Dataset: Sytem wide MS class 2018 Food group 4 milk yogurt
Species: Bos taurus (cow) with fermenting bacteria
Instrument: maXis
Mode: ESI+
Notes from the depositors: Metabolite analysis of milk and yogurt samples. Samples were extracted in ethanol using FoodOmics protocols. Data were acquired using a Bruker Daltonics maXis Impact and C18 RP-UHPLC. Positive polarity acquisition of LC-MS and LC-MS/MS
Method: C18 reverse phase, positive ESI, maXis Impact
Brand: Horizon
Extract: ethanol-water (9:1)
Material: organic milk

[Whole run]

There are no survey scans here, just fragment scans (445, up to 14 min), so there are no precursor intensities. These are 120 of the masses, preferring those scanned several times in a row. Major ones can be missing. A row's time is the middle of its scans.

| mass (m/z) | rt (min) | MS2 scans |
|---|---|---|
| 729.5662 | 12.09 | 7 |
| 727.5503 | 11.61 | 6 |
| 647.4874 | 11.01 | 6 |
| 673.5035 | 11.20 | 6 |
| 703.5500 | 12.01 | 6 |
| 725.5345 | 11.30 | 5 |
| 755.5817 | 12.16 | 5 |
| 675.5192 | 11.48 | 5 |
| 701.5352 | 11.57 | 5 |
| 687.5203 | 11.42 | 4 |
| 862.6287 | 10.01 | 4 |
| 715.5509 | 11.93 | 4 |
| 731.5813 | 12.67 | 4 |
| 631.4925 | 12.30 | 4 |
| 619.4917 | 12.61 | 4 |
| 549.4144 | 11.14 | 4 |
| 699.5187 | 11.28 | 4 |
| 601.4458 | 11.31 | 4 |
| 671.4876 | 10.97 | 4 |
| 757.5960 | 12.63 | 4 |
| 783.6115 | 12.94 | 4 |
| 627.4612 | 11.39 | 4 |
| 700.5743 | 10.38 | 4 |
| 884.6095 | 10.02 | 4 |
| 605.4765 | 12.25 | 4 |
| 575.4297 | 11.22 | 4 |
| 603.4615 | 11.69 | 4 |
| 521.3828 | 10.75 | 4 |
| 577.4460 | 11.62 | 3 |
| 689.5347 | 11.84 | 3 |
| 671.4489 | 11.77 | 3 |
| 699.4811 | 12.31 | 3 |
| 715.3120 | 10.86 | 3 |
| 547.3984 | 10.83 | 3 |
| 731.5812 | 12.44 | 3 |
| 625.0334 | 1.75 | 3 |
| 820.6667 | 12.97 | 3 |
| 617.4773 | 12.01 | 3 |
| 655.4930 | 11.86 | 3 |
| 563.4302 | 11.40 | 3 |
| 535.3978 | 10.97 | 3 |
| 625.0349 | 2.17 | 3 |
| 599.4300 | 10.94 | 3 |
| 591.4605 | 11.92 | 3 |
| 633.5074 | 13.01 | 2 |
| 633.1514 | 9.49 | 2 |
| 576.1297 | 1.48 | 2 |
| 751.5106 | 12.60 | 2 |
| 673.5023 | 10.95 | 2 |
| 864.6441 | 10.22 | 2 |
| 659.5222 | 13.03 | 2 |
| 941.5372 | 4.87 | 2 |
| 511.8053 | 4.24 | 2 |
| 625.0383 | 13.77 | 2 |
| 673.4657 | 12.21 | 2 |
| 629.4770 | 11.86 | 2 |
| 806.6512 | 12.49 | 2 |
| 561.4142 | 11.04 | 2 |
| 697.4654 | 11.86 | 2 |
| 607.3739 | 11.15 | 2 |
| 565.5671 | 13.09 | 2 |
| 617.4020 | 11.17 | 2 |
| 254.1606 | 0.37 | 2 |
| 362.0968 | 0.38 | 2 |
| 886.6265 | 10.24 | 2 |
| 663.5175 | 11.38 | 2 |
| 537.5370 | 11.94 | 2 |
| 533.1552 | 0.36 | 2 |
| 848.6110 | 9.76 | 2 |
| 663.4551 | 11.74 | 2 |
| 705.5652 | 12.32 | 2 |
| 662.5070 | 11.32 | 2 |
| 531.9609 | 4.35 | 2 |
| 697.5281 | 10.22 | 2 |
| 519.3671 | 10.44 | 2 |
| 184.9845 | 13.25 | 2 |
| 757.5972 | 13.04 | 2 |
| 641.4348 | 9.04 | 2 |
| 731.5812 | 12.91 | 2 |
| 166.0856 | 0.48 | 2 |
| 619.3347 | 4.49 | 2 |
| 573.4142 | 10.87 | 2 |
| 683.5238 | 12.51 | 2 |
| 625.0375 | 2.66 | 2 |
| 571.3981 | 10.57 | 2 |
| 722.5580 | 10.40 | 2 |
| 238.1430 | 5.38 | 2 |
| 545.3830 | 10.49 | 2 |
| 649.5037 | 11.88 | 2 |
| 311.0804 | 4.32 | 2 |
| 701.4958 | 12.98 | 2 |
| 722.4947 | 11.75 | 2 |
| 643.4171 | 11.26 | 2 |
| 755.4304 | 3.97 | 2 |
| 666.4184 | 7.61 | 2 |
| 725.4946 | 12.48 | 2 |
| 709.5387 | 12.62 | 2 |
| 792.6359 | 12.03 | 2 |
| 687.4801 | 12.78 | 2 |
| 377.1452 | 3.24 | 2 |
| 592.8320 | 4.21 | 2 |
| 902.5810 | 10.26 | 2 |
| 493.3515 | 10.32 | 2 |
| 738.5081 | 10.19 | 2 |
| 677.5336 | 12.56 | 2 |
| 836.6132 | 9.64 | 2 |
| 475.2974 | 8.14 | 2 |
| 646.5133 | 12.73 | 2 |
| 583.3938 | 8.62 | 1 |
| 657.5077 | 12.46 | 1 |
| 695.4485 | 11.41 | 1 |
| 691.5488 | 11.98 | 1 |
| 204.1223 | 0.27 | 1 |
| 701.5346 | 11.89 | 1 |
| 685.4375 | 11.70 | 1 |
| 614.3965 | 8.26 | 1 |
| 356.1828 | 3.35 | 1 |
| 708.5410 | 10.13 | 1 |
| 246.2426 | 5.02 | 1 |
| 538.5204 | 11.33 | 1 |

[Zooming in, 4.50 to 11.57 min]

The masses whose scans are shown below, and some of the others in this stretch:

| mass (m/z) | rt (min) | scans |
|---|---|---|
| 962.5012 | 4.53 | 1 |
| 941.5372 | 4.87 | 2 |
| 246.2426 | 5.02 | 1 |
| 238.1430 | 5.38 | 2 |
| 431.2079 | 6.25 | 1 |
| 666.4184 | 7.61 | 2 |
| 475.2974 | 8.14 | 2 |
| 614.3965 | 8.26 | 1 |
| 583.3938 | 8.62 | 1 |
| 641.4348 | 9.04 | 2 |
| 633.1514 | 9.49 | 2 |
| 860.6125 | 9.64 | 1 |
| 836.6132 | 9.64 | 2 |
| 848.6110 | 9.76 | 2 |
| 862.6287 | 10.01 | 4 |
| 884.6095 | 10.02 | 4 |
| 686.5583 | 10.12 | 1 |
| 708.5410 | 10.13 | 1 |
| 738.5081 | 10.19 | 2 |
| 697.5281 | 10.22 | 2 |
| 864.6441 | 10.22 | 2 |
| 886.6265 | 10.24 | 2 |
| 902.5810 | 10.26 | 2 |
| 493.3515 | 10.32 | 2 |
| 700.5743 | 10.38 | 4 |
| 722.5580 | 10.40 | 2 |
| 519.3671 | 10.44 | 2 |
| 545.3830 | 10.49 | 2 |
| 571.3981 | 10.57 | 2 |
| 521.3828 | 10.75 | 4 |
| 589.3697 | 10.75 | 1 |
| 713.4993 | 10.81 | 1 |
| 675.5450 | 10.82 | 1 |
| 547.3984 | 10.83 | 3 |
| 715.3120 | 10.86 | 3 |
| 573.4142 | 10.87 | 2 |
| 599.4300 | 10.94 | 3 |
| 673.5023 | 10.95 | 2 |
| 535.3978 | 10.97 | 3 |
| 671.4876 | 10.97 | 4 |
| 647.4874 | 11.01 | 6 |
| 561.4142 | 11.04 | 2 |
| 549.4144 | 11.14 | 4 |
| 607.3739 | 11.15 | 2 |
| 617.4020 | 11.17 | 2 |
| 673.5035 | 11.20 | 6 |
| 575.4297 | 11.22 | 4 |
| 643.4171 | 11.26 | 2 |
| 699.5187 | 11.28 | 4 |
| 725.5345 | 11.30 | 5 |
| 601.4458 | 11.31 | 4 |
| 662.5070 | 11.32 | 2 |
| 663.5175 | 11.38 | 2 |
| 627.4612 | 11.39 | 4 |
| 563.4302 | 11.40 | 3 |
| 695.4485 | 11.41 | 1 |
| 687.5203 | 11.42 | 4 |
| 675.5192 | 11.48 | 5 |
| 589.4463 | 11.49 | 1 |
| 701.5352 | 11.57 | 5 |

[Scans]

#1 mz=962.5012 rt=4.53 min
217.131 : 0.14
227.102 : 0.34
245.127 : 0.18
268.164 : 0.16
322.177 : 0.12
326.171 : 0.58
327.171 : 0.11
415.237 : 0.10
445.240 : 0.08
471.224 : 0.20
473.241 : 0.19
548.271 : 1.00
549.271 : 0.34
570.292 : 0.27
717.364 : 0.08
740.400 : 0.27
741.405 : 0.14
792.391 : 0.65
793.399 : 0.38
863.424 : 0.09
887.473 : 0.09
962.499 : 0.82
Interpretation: C48H68N9O12+; most likely C48H67N9O12 as [M+H]+. No structure assigned. Likely class: Carboxylic acids and derivatives.
Structure candidates for C48H67N9O12 [M+H]+, most likely first: CC(NC(=O)C(N)C(C)C)C(=O)N1CCCC1C(=O)NC(Cc1ccccc1)C(=O)N1CCCC1C(=O)NC(CCC(=O)O)C(=O)NC(C(=O)NC(Cc1ccccc1)C(=O)NCC(=O)O)C(C)C (in silico) 14% | other 86%
Peak formulas, by exact mass: 962.499 precursor | 863.424 C43H59N8O11+ | 245.127 C14H17N2O2+ | 227.102 C10H15N2O4+

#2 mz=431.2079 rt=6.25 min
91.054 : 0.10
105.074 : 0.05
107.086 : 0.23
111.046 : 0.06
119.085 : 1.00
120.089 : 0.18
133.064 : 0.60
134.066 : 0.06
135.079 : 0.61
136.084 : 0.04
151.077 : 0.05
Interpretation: Best ion formula, uncertain: C24H31O7+.
Peak formulas, by exact mass: 135.079 C9H11O+ | 133.064 C9H9O+ | 119.085 C9H11+ | 107.086 C8H11+ | 91.054 C7H7+

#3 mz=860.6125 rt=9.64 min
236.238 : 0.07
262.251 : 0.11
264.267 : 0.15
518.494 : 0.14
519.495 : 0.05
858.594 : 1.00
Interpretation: Best ion formula, uncertain: C46H86NO13+.

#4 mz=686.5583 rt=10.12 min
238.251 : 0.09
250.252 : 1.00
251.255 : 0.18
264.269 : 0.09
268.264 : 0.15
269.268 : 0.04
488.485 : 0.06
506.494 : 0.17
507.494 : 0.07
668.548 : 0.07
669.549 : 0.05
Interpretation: A weak lead: HexCer 33:1;O2, C39H75NO8, [M+H]+.
Peak formulas, by exact mass: 668.548 C39H74NO7+ | 507.494 C37H63+ | 506.494 C33H64NO2+ | 268.264 C17H34NO+ | 264.269 C18H34N+ | 250.252 C17H32N+ | 238.251 C16H32N+

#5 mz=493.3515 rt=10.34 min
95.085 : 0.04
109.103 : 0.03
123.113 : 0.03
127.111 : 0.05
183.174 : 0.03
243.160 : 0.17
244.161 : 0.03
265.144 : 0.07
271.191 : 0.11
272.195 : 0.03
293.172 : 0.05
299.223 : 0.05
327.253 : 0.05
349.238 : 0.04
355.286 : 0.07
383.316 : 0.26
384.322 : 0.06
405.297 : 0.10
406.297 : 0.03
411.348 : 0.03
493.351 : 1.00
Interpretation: Best ion formula, uncertain: C27H50NaO6+.
Peak formulas, by exact mass: 493.351 precursor | 411.348 C25H47O4+ | 383.316 C23H43O4+ | 355.286 C21H39O4+ | 327.253 C19H35O4+ | 299.223 C17H31O4+ | 293.172 C15H26NaO4+ | 271.191 C15H27O4+ | 265.144 C15H21O4+ | 243.160 C13H23O4+ | 183.174 C12H23O+ | 127.111 C8H15O+ | 95.085 C7H11+

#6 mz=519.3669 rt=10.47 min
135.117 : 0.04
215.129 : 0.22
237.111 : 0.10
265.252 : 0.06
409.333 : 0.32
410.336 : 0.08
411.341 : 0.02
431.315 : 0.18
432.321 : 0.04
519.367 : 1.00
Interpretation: Best ion formula, uncertain: C29H52NaO6+.
Peak formulas, by exact mass: 519.367 precursor | 409.333 C25H45O4+ | 265.252 C18H33O+ | 237.111 C13H17O4+ | 215.129 C11H19O4+ | 135.117 C10H15+

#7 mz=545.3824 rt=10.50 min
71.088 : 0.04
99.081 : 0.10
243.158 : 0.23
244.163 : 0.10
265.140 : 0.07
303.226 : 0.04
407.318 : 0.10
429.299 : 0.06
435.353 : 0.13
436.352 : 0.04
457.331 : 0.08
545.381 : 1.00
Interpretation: Best ion formula, uncertain: C31H54NaO6+.
Peak formulas, by exact mass: 545.381 precursor | 429.299 C25H42NaO4+ | 407.318 C25H43O4+ | 265.140 C13H22NaO4+ | 243.158 C13H23O4+ | 99.081 C6H11O+

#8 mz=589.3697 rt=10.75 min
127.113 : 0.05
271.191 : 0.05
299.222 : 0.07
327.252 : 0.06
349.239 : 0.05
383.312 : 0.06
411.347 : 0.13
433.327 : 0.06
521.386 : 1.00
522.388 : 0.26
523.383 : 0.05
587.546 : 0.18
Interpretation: Tentative formulas, best first: C32H54NaO8+, score 0.23. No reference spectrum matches.

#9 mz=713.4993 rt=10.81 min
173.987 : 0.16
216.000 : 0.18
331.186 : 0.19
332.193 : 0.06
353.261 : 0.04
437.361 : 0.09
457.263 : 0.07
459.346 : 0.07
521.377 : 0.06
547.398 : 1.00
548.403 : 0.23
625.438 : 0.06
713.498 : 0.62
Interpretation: Probably SM 32:1;O2, C37H75N2O6P, as [M+K]+. This ion alone may not settle the call.

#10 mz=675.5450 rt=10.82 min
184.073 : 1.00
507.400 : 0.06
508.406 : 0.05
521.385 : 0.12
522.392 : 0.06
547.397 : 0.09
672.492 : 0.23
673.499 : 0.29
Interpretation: Appears at about the same time as scan 9, and the two masses fit one molecule, C37H75N2O6P, as [M+K]+ there and [M+H]+ here. SM 32:1;O2, C37H75N2O6P, [M+H]+; sphingomyelin by its class-specific fragments.
Peak formulas, by exact mass: 522.392 C27H57NO6P+ | 184.073 C5H15NO4P+

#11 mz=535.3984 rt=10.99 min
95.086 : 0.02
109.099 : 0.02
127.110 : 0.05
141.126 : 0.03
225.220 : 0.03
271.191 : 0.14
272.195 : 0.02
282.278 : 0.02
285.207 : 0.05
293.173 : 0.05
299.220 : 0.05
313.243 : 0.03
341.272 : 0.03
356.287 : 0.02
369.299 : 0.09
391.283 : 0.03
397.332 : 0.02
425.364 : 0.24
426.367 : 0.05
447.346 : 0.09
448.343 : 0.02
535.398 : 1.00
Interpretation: Best ion formula, uncertain: C30H56NaO6+.
Peak formulas, by exact mass: 535.398 precursor | 425.364 C26H49O4+ | 397.332 C24H45O4+ | 391.283 C22H40NaO4+ | 285.207 C16H29O4+ | 271.191 C15H27O4+ | 225.220 C15H29O+ | 141.126 C9H17O+ | 127.110 C8H15O+ | 95.086 C7H11+

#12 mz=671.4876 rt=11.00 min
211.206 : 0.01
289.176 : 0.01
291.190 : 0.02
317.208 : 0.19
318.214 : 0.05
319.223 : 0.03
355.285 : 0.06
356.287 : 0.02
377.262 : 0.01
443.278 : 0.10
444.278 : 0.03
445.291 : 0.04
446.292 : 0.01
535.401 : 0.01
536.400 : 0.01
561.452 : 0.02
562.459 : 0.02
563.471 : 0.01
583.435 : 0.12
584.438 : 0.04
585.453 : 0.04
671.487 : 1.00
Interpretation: Best ion formula, uncertain: C39H68NaO7+.
Peak formulas, by exact mass: 671.487 precursor | 585.453 C37H61O5+ | 561.452 C35H61O5+ | 535.401 C32H55O6+ | 443.278 C25H40NaO5+ | 355.285 C21H39O4+ | 319.223 C18H32NaO3+ | 289.176 C16H26NaO3+ | 211.206 C14H27O+

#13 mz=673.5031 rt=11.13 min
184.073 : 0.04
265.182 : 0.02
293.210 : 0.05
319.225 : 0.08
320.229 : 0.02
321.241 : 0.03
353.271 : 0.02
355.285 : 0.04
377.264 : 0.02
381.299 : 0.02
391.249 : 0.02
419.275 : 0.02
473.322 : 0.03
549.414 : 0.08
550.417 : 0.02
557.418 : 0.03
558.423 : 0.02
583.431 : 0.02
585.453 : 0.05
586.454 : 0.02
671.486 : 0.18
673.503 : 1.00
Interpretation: Best ion formula, uncertain: C39H70NaO7+. A better scan would help confirm this.
Peak formulas, by exact mass: 673.503 precursor | 585.453 C37H61O5+ | 558.423 C33H59NaO5+• | 557.418 C33H58NaO5+ | 473.322 C27H46NaO5+ | 419.275 C23H40NaO5+ | 391.249 C23H35O5+ | 377.264 C21H38NaO4+ | 355.285 C21H39O4+

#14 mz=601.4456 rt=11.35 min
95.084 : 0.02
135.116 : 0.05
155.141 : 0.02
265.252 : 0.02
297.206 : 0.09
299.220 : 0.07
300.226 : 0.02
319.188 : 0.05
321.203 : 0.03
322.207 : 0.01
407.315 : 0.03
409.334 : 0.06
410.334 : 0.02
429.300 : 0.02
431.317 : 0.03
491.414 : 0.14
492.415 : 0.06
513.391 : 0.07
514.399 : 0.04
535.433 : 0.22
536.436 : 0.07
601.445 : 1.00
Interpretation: Best ion formula, uncertain: C35H62NaO6+.
Peak formulas, by exact mass: 601.445 precursor | 431.317 C27H43O4+ | 297.206 C17H29O4+ | 265.252 C18H33O+ | 135.116 C10H15+

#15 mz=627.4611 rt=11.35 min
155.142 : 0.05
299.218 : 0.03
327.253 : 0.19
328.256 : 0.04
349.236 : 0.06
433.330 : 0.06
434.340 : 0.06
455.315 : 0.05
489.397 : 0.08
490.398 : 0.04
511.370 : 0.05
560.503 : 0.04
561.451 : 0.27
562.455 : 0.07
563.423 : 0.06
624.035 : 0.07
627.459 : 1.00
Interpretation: C37H64NaO6+; most likely C37H64O6 as [M+Na]+. No structure assigned. A better scan would help confirm this.
Peak formulas, by exact mass: 627.459 precursor | 563.423 C32H60NaO6+ | 455.315 C27H44NaO4+ | 434.340 C27H46O4+• | 327.253 C19H35O4+ | 299.218 C15H32NaO4+ | 155.142 C10H19O+

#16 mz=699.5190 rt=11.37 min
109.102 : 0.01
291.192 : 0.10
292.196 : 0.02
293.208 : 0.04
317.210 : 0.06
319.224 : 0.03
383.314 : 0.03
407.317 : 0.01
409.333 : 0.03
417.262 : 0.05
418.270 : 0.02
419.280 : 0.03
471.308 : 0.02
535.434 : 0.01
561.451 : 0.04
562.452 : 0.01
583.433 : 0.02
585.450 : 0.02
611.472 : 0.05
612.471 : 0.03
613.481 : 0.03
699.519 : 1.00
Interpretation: Small ions: 109.102 C8H13+. Formula: undetermined. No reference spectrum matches.

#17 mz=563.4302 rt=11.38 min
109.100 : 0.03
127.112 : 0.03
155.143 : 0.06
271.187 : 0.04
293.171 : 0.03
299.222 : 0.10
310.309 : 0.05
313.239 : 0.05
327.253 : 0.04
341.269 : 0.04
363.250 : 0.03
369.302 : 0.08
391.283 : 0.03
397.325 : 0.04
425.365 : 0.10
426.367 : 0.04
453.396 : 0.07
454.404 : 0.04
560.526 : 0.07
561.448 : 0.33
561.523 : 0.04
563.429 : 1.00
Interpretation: Ion formula C32H60NaO6+; adduct and structure open. A better scan would help confirm this.

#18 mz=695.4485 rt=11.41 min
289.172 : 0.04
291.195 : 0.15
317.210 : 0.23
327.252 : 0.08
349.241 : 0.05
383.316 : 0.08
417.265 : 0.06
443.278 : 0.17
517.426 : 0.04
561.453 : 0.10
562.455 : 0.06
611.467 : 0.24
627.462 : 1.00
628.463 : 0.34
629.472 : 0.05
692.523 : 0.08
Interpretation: Tentative formulas, best first: C32H70N2NaO8P2+, score 0.09. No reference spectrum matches.

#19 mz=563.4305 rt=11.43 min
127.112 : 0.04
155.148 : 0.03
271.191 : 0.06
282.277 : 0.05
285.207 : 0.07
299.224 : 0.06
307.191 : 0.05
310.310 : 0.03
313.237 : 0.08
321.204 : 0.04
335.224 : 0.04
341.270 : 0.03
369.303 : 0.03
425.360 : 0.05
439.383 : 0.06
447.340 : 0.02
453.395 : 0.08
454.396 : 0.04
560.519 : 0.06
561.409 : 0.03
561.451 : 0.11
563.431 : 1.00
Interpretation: Ion formula C32H60NaO6+; adduct and structure open. A better scan would help confirm this.

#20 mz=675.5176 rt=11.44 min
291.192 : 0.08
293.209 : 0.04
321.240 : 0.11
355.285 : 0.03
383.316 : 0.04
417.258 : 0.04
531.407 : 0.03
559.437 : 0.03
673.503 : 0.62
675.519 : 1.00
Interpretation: Best ion formula, uncertain: C39H72NaO7+. A better scan would help confirm this.

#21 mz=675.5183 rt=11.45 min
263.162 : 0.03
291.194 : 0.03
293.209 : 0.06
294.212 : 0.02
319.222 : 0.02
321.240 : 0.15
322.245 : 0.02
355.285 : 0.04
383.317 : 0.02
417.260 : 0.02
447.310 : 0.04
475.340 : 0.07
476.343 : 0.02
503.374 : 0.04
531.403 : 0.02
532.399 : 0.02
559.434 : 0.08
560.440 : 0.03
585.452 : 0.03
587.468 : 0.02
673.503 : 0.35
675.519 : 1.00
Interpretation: Best ion formula, uncertain: C39H72NaO7+. A better scan would help confirm this.
Peak formulas, by exact mass: 675.519 precursor | 587.468 C37H63O5+ | 559.434 C33H60NaO5+ | 531.403 C31H56NaO5+ | 475.340 C27H48NaO5+ | 447.310 C25H44NaO5+ | 417.260 C23H38NaO5+ | 383.317 C23H43O4+ | 355.285 C21H39O4+ | 319.222 C18H32NaO3+

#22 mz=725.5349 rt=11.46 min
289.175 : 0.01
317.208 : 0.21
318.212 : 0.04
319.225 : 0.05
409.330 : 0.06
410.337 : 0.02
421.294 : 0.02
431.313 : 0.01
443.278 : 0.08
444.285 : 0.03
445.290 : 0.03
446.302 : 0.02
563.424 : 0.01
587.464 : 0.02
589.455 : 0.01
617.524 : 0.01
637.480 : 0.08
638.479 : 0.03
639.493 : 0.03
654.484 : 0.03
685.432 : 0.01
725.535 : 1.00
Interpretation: C43H74NaO7+; most likely C43H74O7 as [M+Na]+. No structure assigned.
Peak formulas, by exact mass: 725.535 precursor | 617.524 C41H70NaO2+ | 589.455 C38H62NaO3+ | 563.424 C32H60NaO6+ | 445.290 C25H42NaO5+ | 317.208 C18H30NaO3+ | 289.175 C16H26NaO3+

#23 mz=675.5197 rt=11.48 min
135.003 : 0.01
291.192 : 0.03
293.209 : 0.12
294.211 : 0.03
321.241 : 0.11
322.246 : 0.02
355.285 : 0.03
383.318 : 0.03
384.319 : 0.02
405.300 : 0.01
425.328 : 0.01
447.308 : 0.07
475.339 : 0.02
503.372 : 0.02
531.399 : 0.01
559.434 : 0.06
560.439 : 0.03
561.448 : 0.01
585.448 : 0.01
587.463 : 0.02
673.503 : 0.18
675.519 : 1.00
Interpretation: Ion formula C39H72NaO7+; adduct and structure open.
Peak formulas, by exact mass: 675.519 precursor | 559.434 C33H60NaO5+ | 531.399 C31H56NaO5+ | 503.372 C29H52NaO5+ | 475.339 C27H48NaO5+ | 447.308 C25H44NaO5+ | 425.328 C25H45O5+ | 405.300 C25H41O4+ | 355.285 C21H39O4+ | 291.192 C16H28NaO3+

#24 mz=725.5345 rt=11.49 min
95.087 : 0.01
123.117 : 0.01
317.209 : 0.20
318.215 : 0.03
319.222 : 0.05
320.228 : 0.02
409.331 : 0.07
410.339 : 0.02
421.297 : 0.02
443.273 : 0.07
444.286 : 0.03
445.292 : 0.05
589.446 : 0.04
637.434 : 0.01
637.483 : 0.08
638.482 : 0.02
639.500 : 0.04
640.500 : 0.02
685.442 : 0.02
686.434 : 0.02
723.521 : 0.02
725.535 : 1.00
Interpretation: C43H74NaO7+; most likely C43H74O7 as [M+Na]+. No structure assigned.
Peak formulas, by exact mass: 725.535 precursor | 639.500 C41H67O5+ | 638.482 C39H67NaO5+• | 443.273 C25H40NaO5+ | 409.331 C25H45O4+ | 319.222 C18H32NaO3+ | 123.117 C9H15+

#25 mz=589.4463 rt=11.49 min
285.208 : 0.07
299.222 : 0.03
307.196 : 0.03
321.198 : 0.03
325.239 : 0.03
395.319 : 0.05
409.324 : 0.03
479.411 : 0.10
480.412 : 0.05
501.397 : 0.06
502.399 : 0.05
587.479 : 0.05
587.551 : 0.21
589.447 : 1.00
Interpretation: Best ion formula, uncertain: C34H62NaO6+.

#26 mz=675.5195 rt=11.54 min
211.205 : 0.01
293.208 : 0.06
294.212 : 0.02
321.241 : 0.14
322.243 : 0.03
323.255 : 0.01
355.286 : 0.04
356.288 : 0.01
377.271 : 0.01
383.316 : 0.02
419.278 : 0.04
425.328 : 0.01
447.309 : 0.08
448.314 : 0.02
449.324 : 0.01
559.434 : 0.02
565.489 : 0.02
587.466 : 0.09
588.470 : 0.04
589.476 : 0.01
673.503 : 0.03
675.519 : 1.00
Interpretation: Best ion formula, uncertain: C39H72NaO7+.
Peak formulas, by exact mass: 675.519 precursor | 559.434 C33H60NaO5+ | 447.309 C25H44NaO5+ | 425.328 C25H45O5+ | 419.278 C23H40NaO5+ | 383.316 C23H43O4+ | 355.286 C21H39O4+ | 293.208 C16H30NaO3+ | 211.205 C14H27O+

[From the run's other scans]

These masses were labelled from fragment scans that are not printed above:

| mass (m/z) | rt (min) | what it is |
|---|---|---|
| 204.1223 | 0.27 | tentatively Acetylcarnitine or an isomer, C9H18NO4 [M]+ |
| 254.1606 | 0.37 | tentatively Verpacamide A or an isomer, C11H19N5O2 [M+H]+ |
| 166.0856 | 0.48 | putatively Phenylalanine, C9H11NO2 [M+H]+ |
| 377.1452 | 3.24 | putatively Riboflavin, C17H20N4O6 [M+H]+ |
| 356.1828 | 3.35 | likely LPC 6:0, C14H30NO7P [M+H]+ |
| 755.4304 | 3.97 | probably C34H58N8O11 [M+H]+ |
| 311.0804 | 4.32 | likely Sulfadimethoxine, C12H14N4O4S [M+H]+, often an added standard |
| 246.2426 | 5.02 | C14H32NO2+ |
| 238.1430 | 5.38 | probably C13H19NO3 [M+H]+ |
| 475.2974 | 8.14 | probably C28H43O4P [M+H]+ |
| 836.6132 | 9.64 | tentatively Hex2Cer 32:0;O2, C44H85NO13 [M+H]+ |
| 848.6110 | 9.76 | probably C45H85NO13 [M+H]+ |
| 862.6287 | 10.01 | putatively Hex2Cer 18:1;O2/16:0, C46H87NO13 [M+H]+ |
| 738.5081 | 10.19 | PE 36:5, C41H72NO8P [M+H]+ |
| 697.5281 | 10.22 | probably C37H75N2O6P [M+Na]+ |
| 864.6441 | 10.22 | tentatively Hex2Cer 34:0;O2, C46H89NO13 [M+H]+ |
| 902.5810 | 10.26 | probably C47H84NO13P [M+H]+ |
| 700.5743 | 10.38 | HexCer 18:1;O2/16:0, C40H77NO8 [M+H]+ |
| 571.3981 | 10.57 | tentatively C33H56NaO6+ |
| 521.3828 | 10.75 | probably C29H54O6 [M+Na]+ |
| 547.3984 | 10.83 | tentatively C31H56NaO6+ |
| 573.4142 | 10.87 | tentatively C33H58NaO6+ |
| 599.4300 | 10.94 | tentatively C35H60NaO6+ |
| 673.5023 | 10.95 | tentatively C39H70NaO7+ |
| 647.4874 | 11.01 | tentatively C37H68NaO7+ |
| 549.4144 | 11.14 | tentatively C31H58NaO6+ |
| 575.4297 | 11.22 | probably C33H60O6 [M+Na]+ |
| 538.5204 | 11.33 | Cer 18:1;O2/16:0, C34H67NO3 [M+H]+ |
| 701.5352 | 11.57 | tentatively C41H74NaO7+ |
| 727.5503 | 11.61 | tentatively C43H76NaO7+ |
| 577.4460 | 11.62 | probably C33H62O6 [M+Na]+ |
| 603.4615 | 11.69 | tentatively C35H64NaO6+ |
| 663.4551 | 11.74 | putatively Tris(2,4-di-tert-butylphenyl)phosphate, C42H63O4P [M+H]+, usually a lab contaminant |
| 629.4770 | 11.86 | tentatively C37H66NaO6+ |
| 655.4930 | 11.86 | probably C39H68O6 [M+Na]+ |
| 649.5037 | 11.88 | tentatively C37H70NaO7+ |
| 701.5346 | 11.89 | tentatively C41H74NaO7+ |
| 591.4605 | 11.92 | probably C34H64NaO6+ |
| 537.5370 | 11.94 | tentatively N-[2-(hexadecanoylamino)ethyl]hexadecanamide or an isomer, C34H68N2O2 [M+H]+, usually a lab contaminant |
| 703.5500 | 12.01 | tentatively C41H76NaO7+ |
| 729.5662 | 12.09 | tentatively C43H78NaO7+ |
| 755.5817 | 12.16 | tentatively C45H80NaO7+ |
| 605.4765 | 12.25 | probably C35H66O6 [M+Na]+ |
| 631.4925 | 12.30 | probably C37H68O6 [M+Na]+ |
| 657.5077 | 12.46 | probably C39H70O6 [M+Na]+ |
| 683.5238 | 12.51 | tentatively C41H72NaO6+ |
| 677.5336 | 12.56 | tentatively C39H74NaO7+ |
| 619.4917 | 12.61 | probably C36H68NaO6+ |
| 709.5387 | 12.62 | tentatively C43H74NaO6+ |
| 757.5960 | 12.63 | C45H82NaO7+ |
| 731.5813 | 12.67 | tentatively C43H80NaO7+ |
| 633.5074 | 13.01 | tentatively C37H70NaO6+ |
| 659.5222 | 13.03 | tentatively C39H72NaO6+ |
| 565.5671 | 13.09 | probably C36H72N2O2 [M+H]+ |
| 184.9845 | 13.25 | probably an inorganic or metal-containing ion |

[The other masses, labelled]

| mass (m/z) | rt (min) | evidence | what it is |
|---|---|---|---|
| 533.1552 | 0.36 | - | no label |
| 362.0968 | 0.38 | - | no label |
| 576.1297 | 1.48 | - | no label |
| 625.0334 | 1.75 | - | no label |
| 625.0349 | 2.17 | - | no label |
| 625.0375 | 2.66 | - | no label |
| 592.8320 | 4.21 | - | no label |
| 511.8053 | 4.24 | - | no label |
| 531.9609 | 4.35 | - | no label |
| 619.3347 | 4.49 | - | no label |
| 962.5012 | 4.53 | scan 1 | probably C48H67N9O12 [M+H]+ |
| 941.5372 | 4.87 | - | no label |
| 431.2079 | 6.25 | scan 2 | tentatively C24H31O7+ |
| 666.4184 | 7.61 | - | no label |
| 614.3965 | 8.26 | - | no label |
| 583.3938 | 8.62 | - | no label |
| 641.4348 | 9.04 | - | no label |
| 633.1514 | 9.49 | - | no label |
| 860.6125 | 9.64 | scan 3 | tentatively C46H86NO13+ |
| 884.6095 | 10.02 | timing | probably [M+Na]+ of the molecule that gives 862.6287 (putatively Hex2Cer 18:1;O2/16:0) |
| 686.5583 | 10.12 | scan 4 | tentatively HexCer 33:1;O2, C39H75NO8 [M+H]+ |
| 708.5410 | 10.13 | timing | probably [M+Na]+ of the molecule that gives 686.5583 (tentatively HexCer 33:1;O2) |
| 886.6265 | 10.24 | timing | probably [M+Na]+ of the molecule that gives 864.6441 (tentatively Hex2Cer 34:0;O2) |
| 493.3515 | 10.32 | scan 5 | tentatively C27H50NaO6+ |
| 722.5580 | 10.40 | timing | probably [M+Na]+ of the molecule that gives 700.5743 (HexCer 18:1;O2/16:0) |
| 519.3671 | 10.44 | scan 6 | tentatively C29H52NaO6+ |
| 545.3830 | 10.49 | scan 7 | tentatively C31H54NaO6+ |
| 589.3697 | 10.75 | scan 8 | no label |
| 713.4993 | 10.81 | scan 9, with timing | probably [M+K]+ of the molecule that gives 675.5450 (SM 32:1;O2) |
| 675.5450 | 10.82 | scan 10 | SM 32:1;O2, C37H75N2O6P [M+H]+ |
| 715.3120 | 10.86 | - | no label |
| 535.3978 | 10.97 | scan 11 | tentatively C30H56NaO6+ |
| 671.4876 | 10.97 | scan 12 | tentatively C39H68NaO7+ |
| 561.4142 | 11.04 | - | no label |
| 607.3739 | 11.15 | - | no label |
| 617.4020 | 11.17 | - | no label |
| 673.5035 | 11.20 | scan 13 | tentatively C39H70NaO7+ |
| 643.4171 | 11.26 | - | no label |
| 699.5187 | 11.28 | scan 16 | no label |
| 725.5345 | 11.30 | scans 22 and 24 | probably C43H74O7 [M+Na]+ |
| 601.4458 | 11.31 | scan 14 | tentatively C35H62NaO6+ |
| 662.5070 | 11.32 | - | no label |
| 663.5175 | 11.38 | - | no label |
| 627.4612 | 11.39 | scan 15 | probably C37H64O6 [M+Na]+ |
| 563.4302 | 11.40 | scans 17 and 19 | probably C32H60NaO6+ |
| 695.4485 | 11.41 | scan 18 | no label |
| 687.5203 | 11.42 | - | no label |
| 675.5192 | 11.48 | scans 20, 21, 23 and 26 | tentatively C39H72NaO7+ |
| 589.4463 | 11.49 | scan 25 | tentatively C34H62NaO6+ |
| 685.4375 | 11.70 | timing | probably [M+Na]+ of the molecule that gives 663.4551 (putatively Tris(2,4-di-tert-butylphenyl)phosphate), usually a lab contaminant |
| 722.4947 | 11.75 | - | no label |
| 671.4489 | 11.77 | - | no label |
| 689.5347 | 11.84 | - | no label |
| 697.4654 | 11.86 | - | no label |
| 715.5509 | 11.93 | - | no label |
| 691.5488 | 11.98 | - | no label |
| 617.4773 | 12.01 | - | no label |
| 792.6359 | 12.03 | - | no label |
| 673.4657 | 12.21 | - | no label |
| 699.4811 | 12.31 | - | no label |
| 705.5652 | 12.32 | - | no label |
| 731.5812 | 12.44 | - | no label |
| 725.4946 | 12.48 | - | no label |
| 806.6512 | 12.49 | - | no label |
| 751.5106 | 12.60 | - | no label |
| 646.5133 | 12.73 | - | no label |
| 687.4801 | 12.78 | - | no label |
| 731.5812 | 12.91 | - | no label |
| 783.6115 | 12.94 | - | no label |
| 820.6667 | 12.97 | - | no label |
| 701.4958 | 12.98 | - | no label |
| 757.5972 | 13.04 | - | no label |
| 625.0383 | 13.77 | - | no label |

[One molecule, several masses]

- At 10.01 min, 2 masses probably come from one molecule, putatively Hex2Cer 18:1;O2/16:0 (C46H87NO13): 862.6287 [M+H]+ and 884.6095 [M+Na]+.
- At 10.12 min, 2 masses probably come from one molecule, tentatively HexCer 33:1;O2 (C39H75NO8): 686.5583 [M+H]+ and 708.5410 [M+Na]+.
- At 10.22 min, 2 masses probably come from one molecule, tentatively Hex2Cer 34:0;O2 (C46H89NO13): 864.6441 [M+H]+ and 886.6265 [M+Na]+.
- At 10.38 min, 2 masses probably come from one molecule, HexCer 18:1;O2/16:0 (C40H77NO8): 700.5743 [M+H]+ and 722.5580 [M+Na]+.
- At 10.82 min, 2 masses probably come from one molecule, SM 32:1;O2 (C37H75N2O6P): 675.5450 [M+H]+ and 713.4993 [M+K]+.
- At 11.74 min, 2 masses probably come from one molecule, putatively Tris(2,4-di-tert-butylphenyl)phosphate (C42H63O4P), usually a lab contaminant: 663.4551 [M+H]+ and 685.4375 [M+Na]+.